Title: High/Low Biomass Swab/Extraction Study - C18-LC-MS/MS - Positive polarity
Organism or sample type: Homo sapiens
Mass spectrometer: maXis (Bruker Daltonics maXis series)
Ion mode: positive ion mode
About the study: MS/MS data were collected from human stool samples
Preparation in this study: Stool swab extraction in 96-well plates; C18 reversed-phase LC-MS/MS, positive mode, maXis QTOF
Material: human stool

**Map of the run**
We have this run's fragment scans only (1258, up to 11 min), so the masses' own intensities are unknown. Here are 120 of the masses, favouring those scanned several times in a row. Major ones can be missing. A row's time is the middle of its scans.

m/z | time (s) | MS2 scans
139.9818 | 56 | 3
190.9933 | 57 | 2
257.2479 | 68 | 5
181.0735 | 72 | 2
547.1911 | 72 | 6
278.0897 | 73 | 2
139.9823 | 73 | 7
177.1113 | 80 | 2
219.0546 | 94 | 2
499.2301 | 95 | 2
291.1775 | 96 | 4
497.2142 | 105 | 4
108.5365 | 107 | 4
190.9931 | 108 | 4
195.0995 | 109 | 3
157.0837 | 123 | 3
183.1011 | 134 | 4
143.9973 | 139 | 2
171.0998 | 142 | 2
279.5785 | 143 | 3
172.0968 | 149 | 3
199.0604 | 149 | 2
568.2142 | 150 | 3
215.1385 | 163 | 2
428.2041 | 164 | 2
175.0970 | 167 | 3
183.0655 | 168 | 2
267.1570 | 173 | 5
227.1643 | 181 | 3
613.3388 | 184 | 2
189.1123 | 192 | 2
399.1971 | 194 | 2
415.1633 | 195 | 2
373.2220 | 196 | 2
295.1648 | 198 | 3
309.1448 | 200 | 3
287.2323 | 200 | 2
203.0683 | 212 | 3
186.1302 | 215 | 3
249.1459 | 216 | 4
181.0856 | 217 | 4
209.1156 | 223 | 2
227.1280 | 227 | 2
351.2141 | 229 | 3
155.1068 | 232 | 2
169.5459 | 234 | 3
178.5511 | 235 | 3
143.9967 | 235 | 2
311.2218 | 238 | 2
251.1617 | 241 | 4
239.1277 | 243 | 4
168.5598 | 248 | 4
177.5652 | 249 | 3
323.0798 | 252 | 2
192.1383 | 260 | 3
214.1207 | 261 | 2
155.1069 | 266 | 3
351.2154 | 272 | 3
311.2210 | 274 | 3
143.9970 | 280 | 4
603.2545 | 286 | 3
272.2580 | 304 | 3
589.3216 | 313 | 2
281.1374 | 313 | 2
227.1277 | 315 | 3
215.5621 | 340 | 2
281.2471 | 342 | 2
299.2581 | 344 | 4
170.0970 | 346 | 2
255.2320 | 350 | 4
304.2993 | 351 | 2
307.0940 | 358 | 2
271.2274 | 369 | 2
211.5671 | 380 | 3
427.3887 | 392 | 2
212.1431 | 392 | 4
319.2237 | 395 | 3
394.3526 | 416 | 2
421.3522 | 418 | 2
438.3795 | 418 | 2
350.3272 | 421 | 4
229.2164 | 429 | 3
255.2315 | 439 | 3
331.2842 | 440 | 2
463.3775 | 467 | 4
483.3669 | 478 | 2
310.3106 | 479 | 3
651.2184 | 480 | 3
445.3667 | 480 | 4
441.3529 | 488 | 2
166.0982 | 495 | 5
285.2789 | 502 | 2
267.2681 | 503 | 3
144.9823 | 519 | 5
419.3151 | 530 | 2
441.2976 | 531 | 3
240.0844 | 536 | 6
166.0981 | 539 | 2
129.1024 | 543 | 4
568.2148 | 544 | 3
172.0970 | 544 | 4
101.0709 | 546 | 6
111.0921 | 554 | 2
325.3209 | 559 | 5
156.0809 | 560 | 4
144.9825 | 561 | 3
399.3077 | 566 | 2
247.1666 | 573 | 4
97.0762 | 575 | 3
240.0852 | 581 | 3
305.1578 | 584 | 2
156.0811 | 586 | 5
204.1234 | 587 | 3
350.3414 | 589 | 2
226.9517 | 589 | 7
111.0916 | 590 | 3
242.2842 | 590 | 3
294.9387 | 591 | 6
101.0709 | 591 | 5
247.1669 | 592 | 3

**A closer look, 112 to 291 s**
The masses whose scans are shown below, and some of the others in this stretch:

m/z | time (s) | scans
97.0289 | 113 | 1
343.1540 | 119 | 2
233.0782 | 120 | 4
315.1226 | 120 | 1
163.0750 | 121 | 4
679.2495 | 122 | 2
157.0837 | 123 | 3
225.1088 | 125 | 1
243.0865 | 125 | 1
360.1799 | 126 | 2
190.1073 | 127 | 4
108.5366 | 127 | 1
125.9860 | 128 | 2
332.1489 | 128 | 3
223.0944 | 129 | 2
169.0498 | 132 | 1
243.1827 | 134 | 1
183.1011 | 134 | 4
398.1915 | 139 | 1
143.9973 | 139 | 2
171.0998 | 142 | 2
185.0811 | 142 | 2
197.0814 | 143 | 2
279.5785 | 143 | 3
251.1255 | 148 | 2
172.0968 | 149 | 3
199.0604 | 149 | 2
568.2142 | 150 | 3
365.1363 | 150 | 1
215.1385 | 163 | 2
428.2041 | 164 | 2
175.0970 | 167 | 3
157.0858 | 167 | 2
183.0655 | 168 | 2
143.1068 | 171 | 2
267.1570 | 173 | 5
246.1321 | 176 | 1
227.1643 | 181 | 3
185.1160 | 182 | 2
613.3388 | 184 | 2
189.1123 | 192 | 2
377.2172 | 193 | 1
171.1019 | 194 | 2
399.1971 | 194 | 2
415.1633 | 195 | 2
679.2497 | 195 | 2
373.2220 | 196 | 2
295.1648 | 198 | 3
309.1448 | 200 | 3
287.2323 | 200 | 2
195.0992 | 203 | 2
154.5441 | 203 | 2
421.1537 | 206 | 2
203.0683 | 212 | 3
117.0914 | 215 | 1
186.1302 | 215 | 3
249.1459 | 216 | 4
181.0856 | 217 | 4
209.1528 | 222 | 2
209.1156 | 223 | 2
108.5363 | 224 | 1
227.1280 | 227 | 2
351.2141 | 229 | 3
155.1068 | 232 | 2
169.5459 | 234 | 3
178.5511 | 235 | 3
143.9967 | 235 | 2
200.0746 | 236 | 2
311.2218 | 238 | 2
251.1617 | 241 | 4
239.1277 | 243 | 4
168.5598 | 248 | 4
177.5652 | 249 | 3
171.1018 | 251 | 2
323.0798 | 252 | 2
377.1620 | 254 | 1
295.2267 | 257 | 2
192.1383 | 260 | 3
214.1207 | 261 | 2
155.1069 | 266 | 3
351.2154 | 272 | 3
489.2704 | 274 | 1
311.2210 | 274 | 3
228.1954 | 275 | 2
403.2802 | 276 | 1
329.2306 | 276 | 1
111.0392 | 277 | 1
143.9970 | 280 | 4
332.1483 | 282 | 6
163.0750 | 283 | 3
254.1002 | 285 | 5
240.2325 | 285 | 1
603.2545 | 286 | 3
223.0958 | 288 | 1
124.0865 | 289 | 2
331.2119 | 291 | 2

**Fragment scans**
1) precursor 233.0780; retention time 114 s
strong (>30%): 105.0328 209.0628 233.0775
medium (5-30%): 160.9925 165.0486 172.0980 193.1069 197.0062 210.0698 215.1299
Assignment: Best ion formula, uncertain: C11H14NaO4+. This ion alone may not settle the call. Much of the strong signal is not assigned to this ion.

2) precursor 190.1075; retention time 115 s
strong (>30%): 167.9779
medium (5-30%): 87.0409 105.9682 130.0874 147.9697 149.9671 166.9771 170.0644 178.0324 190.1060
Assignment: Best ion formula, uncertain: C8H16NO4+. A better scan would help confirm this. Much of the strong signal is not assigned to this ion.

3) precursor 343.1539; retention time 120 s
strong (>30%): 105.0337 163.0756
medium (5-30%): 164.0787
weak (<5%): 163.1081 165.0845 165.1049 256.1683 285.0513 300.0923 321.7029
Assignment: [M+H]+ of C20H22O5; best candidate, uncertain: Di(propylene glycol) dibenzoate, CC(COCC(C)OC(=O)c1ccccc1)OC(=O)c1ccccc1. A better scan would help confirm this. Estimated probability 0.50.
Chance of each structure for C20H22O5 [M+H]+:
  Di(propylene glycol) dibenzoate, CC(COCC(C)OC(=O)c1ccccc1)OC(=O)c1ccccc1, p=50%
  2-(2-benzoyloxypropoxy)propyl benzoate, CC(COC(=O)c1ccccc1)OCC(C)OC(=O)c1ccccc1, p=7%
  3-(3-benzoyloxypropoxy)propyl benzoate, O=C(OCCCOCCCOC(=O)c1ccccc1)c1ccccc1, p=5%
  other, p=38%
Peak formulas, by exact mass:
  m/z 163.0756 C10H11O2+
  m/z 105.0337 C7H5O+

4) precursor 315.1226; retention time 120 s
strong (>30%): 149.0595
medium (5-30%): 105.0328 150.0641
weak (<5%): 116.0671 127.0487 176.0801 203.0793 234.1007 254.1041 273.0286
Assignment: [M+H]+ of C18H18O5; best candidate, uncertain: Diethylene glycol dibenzoate, O=C(OCCOCCOC(=O)c1ccccc1)c1ccccc1. A better scan would help confirm this. Estimated probability 0.59.
Chance of each structure for C18H18O5 [M+H]+:
  Diethylene glycol dibenzoate, O=C(OCCOCCOC(=O)c1ccccc1)c1ccccc1, p=59%
  other, p=41%
Peak formulas, by exact mass:
  m/z 149.0595 C9H9O2+
  m/z 105.0328 C7H5O+

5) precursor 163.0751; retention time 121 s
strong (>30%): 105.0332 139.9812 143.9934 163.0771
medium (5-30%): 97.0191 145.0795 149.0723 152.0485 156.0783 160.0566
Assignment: Best ion formula, uncertain: C10H11O2+. A better scan would help confirm this. Much of the strong signal is not assigned to this ion.

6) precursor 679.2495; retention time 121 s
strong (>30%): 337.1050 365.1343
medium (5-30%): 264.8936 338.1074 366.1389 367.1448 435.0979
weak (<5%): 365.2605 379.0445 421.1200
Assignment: Ranked ion formulas (unconfirmed): C33H40N2NaO12+ 0.10.

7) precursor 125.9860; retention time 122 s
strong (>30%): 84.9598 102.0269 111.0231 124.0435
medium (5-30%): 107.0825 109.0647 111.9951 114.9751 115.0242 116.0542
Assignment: Probably not a sample metabolite as such: calcium adduct ion, CaC3H4NO2+. A better scan would help confirm this. Estimated probability 0.74.

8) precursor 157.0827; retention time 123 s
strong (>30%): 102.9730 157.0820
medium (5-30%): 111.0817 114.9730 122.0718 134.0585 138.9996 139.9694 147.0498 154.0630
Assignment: Unassigned.

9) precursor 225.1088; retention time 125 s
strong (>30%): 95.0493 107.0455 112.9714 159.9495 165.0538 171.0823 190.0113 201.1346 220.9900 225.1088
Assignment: Unknown.

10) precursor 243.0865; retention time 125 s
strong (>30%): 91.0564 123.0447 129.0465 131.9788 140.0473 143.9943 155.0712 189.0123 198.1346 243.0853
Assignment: Best ion formula, uncertain: C11H15O6+. Much of the strong signal is not assigned to this ion.

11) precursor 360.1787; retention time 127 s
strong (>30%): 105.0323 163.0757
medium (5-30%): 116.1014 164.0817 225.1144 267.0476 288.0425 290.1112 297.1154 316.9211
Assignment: Best ion formula, uncertain: C20H26NO5+. A better scan would help confirm this. Estimated probability 0.86.
Peak formulas, by exact mass:
  m/z 163.0757 C10H11O2+
  m/z 105.0323 C7H5O+

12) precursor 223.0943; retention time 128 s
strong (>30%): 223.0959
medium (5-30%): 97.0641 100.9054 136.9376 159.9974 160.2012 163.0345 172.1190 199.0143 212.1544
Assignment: Best ion formula, uncertain: C10H16NaO4+. This ion alone may not settle the call. Much of the strong signal is not assigned to this ion.

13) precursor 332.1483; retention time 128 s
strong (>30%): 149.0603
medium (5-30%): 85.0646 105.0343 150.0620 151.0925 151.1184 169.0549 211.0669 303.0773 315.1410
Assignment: Composition C18H22NO5+; not identified further. A better scan would help confirm this. Estimated probability 0.91.
Peak formulas, by exact mass:
  m/z 149.0603 C9H9O2+
  m/z 105.0343 C7H5O+
  m/z 85.0646 C5H9O+

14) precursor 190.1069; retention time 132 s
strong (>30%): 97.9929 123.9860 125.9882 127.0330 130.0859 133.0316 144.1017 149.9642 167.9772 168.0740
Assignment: Composition C8H16NO4+; not identified further. A better scan would help confirm this. Much of the strong signal is not assigned to this ion.

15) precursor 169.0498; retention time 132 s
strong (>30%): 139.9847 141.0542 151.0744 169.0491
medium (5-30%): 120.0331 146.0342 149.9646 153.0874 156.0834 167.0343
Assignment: Best ion formula, uncertain: C8H9O4+. Much of the strong signal is not assigned to this ion.

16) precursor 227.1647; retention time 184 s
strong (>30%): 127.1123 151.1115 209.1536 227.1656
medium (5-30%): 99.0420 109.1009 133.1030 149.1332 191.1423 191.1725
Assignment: Composition C13H23O3+; not identified further. Estimated probability 0.97.
Peak formulas, by exact mass:
  m/z 227.1656 C13H23O3+ (precursor)
  m/z 209.1536 C13H21O2+ (H2O lost)
  m/z 191.1423 C13H19O+ (2 H2O lost)
  m/z 151.1115 C10H15O+ (C3H8O2 lost)
  m/z 149.1332 C11H17+ (C2H6O3 lost)
  m/z 127.1123 C8H15O+
  m/z 109.1009 C8H13+

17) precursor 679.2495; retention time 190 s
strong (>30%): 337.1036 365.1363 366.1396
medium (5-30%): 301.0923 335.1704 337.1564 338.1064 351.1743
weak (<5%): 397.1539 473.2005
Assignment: No confident match or formula.

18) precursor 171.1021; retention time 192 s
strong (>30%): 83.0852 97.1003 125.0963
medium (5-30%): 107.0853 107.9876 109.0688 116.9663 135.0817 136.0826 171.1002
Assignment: Composition C9H15O3+; not identified further. Estimated probability 0.98.
Chance of each structure for C9H14O3 [M+H]+:
  3-butyl-3-methyloxolane-2,5-dione, CCCCC1(C)CC(=O)OC1=O, p=5%
  3,3,4,4-tetramethyloxane-2,6-dione, CC1(C)CC(=O)OC(=O)C1(C)C, p=5%
  3-methyl-3-propyloxane-2,6-dione, CCCC1(C)CCC(=O)OC1=O, p=3%
  other, p=87%
Peak formulas, by exact mass:
  m/z 171.1002 C9H15O3+ (precursor)
  m/z 135.0817 C9H11O+ (2 H2O lost)
  m/z 125.0963 C8H13O+ (CH2O2 lost)
  m/z 107.0853 C8H11+ (CH2O2 + H2O lost)
  m/z 97.1003 C7H13+ (C2H2O3 lost)
  m/z 83.0852 C6H11+ (C3H4O3 lost)

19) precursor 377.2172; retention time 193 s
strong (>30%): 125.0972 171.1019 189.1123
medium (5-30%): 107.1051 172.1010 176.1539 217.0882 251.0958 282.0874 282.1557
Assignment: Composition C18H33O8+; not identified further. Estimated probability 0.93.
Peak formulas, by exact mass:
  m/z 189.1123 C9H17O4+
  m/z 171.1019 C9H15O3+
  m/z 125.0972 C8H13O+

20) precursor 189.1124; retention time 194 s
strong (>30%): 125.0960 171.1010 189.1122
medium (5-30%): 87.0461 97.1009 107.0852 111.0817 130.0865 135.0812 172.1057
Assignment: [M+H]+ of C9H16O4. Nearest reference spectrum Azelaic acid, O=C(O)CCCCCCCC(=O)O; the fit is partial, so an isomer is as likely. Belongs to Lipids and lipid-like molecules / Fatty Acyls.
Peak formulas, by exact mass:
  m/z 189.1122 C9H17O4+ (precursor)
  m/z 171.1010 C9H15O3+ (H2O lost)
  m/z 135.0812 C9H11O+ (3 H2O lost)
  m/z 125.0960 C8H13O+ (CH2O2 + H2O lost)
  m/z 111.0817 C7H11O+ (C2H6O3 lost)
  m/z 107.0852 C8H11+
  m/z 97.1009 C7H13+ (C2H4O4 lost)

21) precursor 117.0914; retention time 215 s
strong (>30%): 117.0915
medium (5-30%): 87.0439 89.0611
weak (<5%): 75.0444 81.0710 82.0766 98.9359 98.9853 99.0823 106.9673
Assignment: Ion C6H13O2+, likely [M+H]+ of C6H12O2; structure open. Estimated probability 0.93. Likely class: Fatty Acyls.
Chance of each structure for C6H12O2 [M+H]+:
  hexanoate, CCCCCC(=O)O, p=37%
  4-Methylvaleric acid, CC(C)CCC(=O)O, p=7%
  2-Methylvaleric Acid, CCCC(C)C(=O)O, p=4%
  2,2-dimethylbutyric acid, CCC(C)(C)C(=O)O, p=3%
  2-ethylbutyric acid, CCC(CC)C(=O)O, p=3%
  other, p=46%
Peak formulas, by exact mass:
  m/z 117.0915 C6H13O2+ (precursor)
  m/z 89.0611 C4H9O2+ (C2H4 lost)
  m/z 87.0439 C4H7O2+ (C2H6 lost)
  m/z 81.0710 C6H9+ (2 H2O lost)
  m/z 75.0444 C3H7O2+ (C3H6 lost)

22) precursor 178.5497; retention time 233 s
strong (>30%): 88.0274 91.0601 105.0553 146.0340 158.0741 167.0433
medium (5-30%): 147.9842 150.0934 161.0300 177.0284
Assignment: Unassigned.

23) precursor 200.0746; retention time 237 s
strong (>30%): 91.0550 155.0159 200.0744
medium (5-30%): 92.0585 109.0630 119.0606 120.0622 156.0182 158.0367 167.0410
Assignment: Composition C9H14NO2S+; not identified further. Estimated probability 1.00. Likely class: Benzene and substituted derivatives.
Peak formulas, by exact mass:
  m/z 200.0744 C9H14NO2S+ (precursor)
  m/z 155.0159 C7H7O2S+ (C2H7N lost)
  m/z 91.0550 C7H7+

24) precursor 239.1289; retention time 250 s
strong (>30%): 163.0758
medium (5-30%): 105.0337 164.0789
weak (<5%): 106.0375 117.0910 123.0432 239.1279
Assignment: Ion C13H19O4+, likely [M+H]+ of C13H18O4; structure open. Estimated probability 1.00. Likely class: Benzene and substituted derivatives.
Peak formulas, by exact mass:
  m/z 239.1279 C13H19O4+ (precursor)
  m/z 163.0758 C10H11O2+ (C3H8O2 lost)
  m/z 105.0337 C7H5O+

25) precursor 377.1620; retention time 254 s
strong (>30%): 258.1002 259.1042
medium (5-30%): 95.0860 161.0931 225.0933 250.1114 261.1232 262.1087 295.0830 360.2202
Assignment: Small ions: 95.0860 C7H11+.

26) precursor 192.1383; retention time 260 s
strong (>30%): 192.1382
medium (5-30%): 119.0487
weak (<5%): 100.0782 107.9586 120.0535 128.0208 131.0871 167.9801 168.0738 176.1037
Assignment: Composition C12H18NO+; not identified further. Estimated probability 0.98. Likely class: Benzene and substituted derivatives.
Peak formulas, by exact mass:
  m/z 192.1382 C12H18NO+ (precursor)
  m/z 131.0871 C10H11+ (C2H7NO lost)
  m/z 119.0487 C8H7O+ (C4H11N lost)

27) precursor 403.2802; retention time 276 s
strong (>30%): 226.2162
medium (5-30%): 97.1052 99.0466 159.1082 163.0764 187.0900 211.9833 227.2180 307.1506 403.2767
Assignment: Best ion formula, uncertain: C20H39N2O6+. Estimated probability 0.57.
Chance of each structure for C20H38N2O6 [M+H]+:
  CCCCCCCCCCCC(=O)NCCN(CCOCC(=O)O)CC(=O)O, p=38%
  other, p=62%
Peak formulas, by exact mass:
  m/z 403.2767 C20H39N2O6+ (precursor)
  m/z 226.2162 C14H28NO+
  m/z 163.0764 C10H11O2+

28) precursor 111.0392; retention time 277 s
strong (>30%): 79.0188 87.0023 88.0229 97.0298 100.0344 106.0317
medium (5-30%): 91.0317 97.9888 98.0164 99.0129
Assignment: Mass differences fit HF to 91.0317.

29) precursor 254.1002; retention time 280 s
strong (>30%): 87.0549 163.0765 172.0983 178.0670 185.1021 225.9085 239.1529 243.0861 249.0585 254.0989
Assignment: Best ion formula, uncertain: C10H17NNaO5+. A better scan would help confirm this. Much of the strong signal is not assigned to this ion.

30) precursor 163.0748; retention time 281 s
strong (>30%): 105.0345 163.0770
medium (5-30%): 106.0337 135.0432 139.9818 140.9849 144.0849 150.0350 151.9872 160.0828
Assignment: Best ion formula, uncertain: C10H11O2+. A better scan would help confirm this.

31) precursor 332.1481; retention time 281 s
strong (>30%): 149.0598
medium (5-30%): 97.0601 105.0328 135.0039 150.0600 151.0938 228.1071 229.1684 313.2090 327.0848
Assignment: Best ion formula, uncertain: C18H22NO5+. A better scan would help confirm this.

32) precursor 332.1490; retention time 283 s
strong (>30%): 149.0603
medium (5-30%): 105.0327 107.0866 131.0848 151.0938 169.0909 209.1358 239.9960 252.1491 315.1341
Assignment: Best ion formula, uncertain: C18H22NO5+. A better scan would help confirm this. Estimated probability 0.75.
Peak formulas, by exact mass:
  m/z 149.0603 C9H9O2+
  m/z 131.0848 C10H11+
  m/z 107.0866 C8H11+
  m/z 105.0327 C7H5O+

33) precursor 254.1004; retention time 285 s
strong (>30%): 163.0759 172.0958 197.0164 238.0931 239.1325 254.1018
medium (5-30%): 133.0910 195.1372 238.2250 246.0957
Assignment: Best ion formula, uncertain: C10H17NNaO5+. A better scan would help confirm this. Much of the strong signal is not assigned to this ion.

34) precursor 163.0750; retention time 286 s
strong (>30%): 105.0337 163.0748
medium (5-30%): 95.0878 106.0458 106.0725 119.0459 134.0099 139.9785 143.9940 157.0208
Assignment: Composition C10H11O2+; not identified further. A better scan would help confirm this.

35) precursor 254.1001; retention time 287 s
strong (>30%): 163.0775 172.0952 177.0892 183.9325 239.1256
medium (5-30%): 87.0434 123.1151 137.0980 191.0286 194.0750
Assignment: Small ions: 87.0434 C4H7O2+.

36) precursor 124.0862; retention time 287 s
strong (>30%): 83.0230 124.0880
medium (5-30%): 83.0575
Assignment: Best ion formula, uncertain: C6H10N3+. A better scan would help confirm this.

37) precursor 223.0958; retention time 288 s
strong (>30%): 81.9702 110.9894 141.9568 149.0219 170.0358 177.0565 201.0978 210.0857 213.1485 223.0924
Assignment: Not annotated.

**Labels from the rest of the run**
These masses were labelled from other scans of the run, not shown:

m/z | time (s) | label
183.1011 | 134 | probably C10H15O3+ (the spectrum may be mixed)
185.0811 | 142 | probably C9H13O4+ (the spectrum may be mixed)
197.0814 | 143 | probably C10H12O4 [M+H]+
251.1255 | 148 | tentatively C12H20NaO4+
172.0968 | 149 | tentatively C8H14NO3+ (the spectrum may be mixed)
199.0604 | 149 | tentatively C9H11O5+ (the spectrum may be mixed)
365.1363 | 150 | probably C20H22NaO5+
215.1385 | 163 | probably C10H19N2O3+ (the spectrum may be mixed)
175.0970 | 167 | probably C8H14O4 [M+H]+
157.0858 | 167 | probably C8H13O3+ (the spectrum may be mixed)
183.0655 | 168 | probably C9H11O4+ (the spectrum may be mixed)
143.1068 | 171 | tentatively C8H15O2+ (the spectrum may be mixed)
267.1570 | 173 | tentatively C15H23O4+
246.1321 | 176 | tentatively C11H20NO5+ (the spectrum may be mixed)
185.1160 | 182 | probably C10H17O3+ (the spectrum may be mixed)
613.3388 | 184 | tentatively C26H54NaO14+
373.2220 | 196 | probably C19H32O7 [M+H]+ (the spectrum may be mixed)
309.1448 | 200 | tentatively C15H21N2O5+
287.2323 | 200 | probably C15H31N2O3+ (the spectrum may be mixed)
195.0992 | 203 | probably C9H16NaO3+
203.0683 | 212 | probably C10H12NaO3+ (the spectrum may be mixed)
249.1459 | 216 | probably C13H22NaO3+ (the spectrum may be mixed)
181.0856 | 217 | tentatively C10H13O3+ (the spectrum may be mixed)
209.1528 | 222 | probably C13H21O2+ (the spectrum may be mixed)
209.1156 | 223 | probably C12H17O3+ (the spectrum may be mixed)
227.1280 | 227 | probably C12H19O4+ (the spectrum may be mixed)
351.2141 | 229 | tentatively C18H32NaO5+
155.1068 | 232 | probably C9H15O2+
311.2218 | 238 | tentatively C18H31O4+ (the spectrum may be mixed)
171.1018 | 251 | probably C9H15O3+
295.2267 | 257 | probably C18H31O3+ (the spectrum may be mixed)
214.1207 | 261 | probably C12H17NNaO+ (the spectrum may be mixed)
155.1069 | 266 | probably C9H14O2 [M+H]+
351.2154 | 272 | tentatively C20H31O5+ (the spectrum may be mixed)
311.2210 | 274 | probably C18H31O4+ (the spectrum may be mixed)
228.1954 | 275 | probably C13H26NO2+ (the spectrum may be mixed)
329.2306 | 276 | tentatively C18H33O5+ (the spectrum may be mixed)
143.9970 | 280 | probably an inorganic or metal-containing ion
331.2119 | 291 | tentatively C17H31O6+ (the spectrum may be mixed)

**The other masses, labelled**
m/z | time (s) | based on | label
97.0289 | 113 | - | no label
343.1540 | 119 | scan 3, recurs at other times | tentatively Di(propylene glycol) dibenzoate, C20H22O5 [M+H]+, usually a lab contaminant (perhaps background, or a peak's tail)
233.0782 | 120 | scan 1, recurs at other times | tentatively C11H14NaO4+ (the spectrum may be mixed) (perhaps background, or a peak's tail)
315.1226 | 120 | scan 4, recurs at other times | tentatively Diethylene glycol dibenzoate, C18H18O5 [M+H]+, usually a lab contaminant (perhaps background, or a peak's tail)
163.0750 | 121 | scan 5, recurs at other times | tentatively C10H11O2+ (the spectrum may be mixed) (perhaps background, or a peak's tail)
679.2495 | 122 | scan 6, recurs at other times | no label (perhaps background, or a peak's tail)
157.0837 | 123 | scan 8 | no label
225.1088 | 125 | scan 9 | no label
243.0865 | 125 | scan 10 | tentatively C11H15O6+ (the spectrum may be mixed)
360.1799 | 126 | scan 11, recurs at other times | tentatively C20H26NO5+ (perhaps background, or a peak's tail)
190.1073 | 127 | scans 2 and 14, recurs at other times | tentatively C8H16NO4+ (the spectrum may be mixed) (perhaps background, or a peak's tail)
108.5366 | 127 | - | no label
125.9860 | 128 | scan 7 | probably a calcium adduct ion
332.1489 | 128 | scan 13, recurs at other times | probably C18H22NO5+ (perhaps background, or a peak's tail)
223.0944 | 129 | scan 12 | tentatively C10H16NaO4+ (the spectrum may be mixed)
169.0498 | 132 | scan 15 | tentatively C8H9O4+ (the spectrum may be mixed)
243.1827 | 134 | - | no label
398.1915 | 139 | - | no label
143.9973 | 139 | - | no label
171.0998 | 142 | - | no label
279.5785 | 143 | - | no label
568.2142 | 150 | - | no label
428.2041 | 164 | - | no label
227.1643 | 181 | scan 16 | C13H23O3+
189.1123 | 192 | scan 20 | tentatively Azelaic acid or an isomer, C9H16O4 [M+H]+
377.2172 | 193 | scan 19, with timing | probably [2M+H]+ of the molecule that gives 189.1123 (tentatively Azelaic acid or an isomer)
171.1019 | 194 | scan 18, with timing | probably [M+H-H2O]+ of the molecule that gives 189.1123 (tentatively Azelaic acid or an isomer)
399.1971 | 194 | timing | probably [2M+Na]+ of the molecule that gives 189.1123 (tentatively Azelaic acid or an isomer)
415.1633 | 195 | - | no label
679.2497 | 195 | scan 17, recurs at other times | no label (perhaps background, or a peak's tail)
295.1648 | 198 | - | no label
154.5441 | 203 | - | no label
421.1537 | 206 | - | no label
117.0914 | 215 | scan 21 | probably C6H12O2 [M+H]+
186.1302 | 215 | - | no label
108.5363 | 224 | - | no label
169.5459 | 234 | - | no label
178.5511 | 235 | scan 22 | no label
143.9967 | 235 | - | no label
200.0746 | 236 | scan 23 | C9H14NO2S+
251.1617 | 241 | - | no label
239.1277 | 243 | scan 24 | probably C13H18O4 [M+H]+
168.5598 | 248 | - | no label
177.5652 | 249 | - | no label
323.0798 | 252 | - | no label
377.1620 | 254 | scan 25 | no label
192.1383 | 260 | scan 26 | C12H18NO+
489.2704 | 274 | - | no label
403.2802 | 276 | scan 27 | tentatively C20H39N2O6+
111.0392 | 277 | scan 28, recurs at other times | no label (perhaps background, or a peak's tail)
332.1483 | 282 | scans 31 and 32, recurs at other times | tentatively C18H22NO5+ (perhaps background, or a peak's tail)
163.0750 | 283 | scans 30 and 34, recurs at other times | tentatively C10H11O2+ (perhaps background, or a peak's tail)
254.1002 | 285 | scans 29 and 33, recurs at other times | tentatively C10H17NNaO5+ (the spectrum may be mixed) (perhaps background, or a peak's tail)
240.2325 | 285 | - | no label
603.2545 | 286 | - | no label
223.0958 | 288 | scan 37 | no label
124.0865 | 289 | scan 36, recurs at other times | tentatively C6H10N3+ (perhaps background, or a peak's tail)

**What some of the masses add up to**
- At 192 s, 4 masses probably come from one molecule, tentatively Azelaic acid or an isomer (C9H16O4): 189.1123 [M+H]+, 171.1019 [M+H-H2O]+, 377.2172 [2M+H]+ and 399.1971 [2M+Na]+.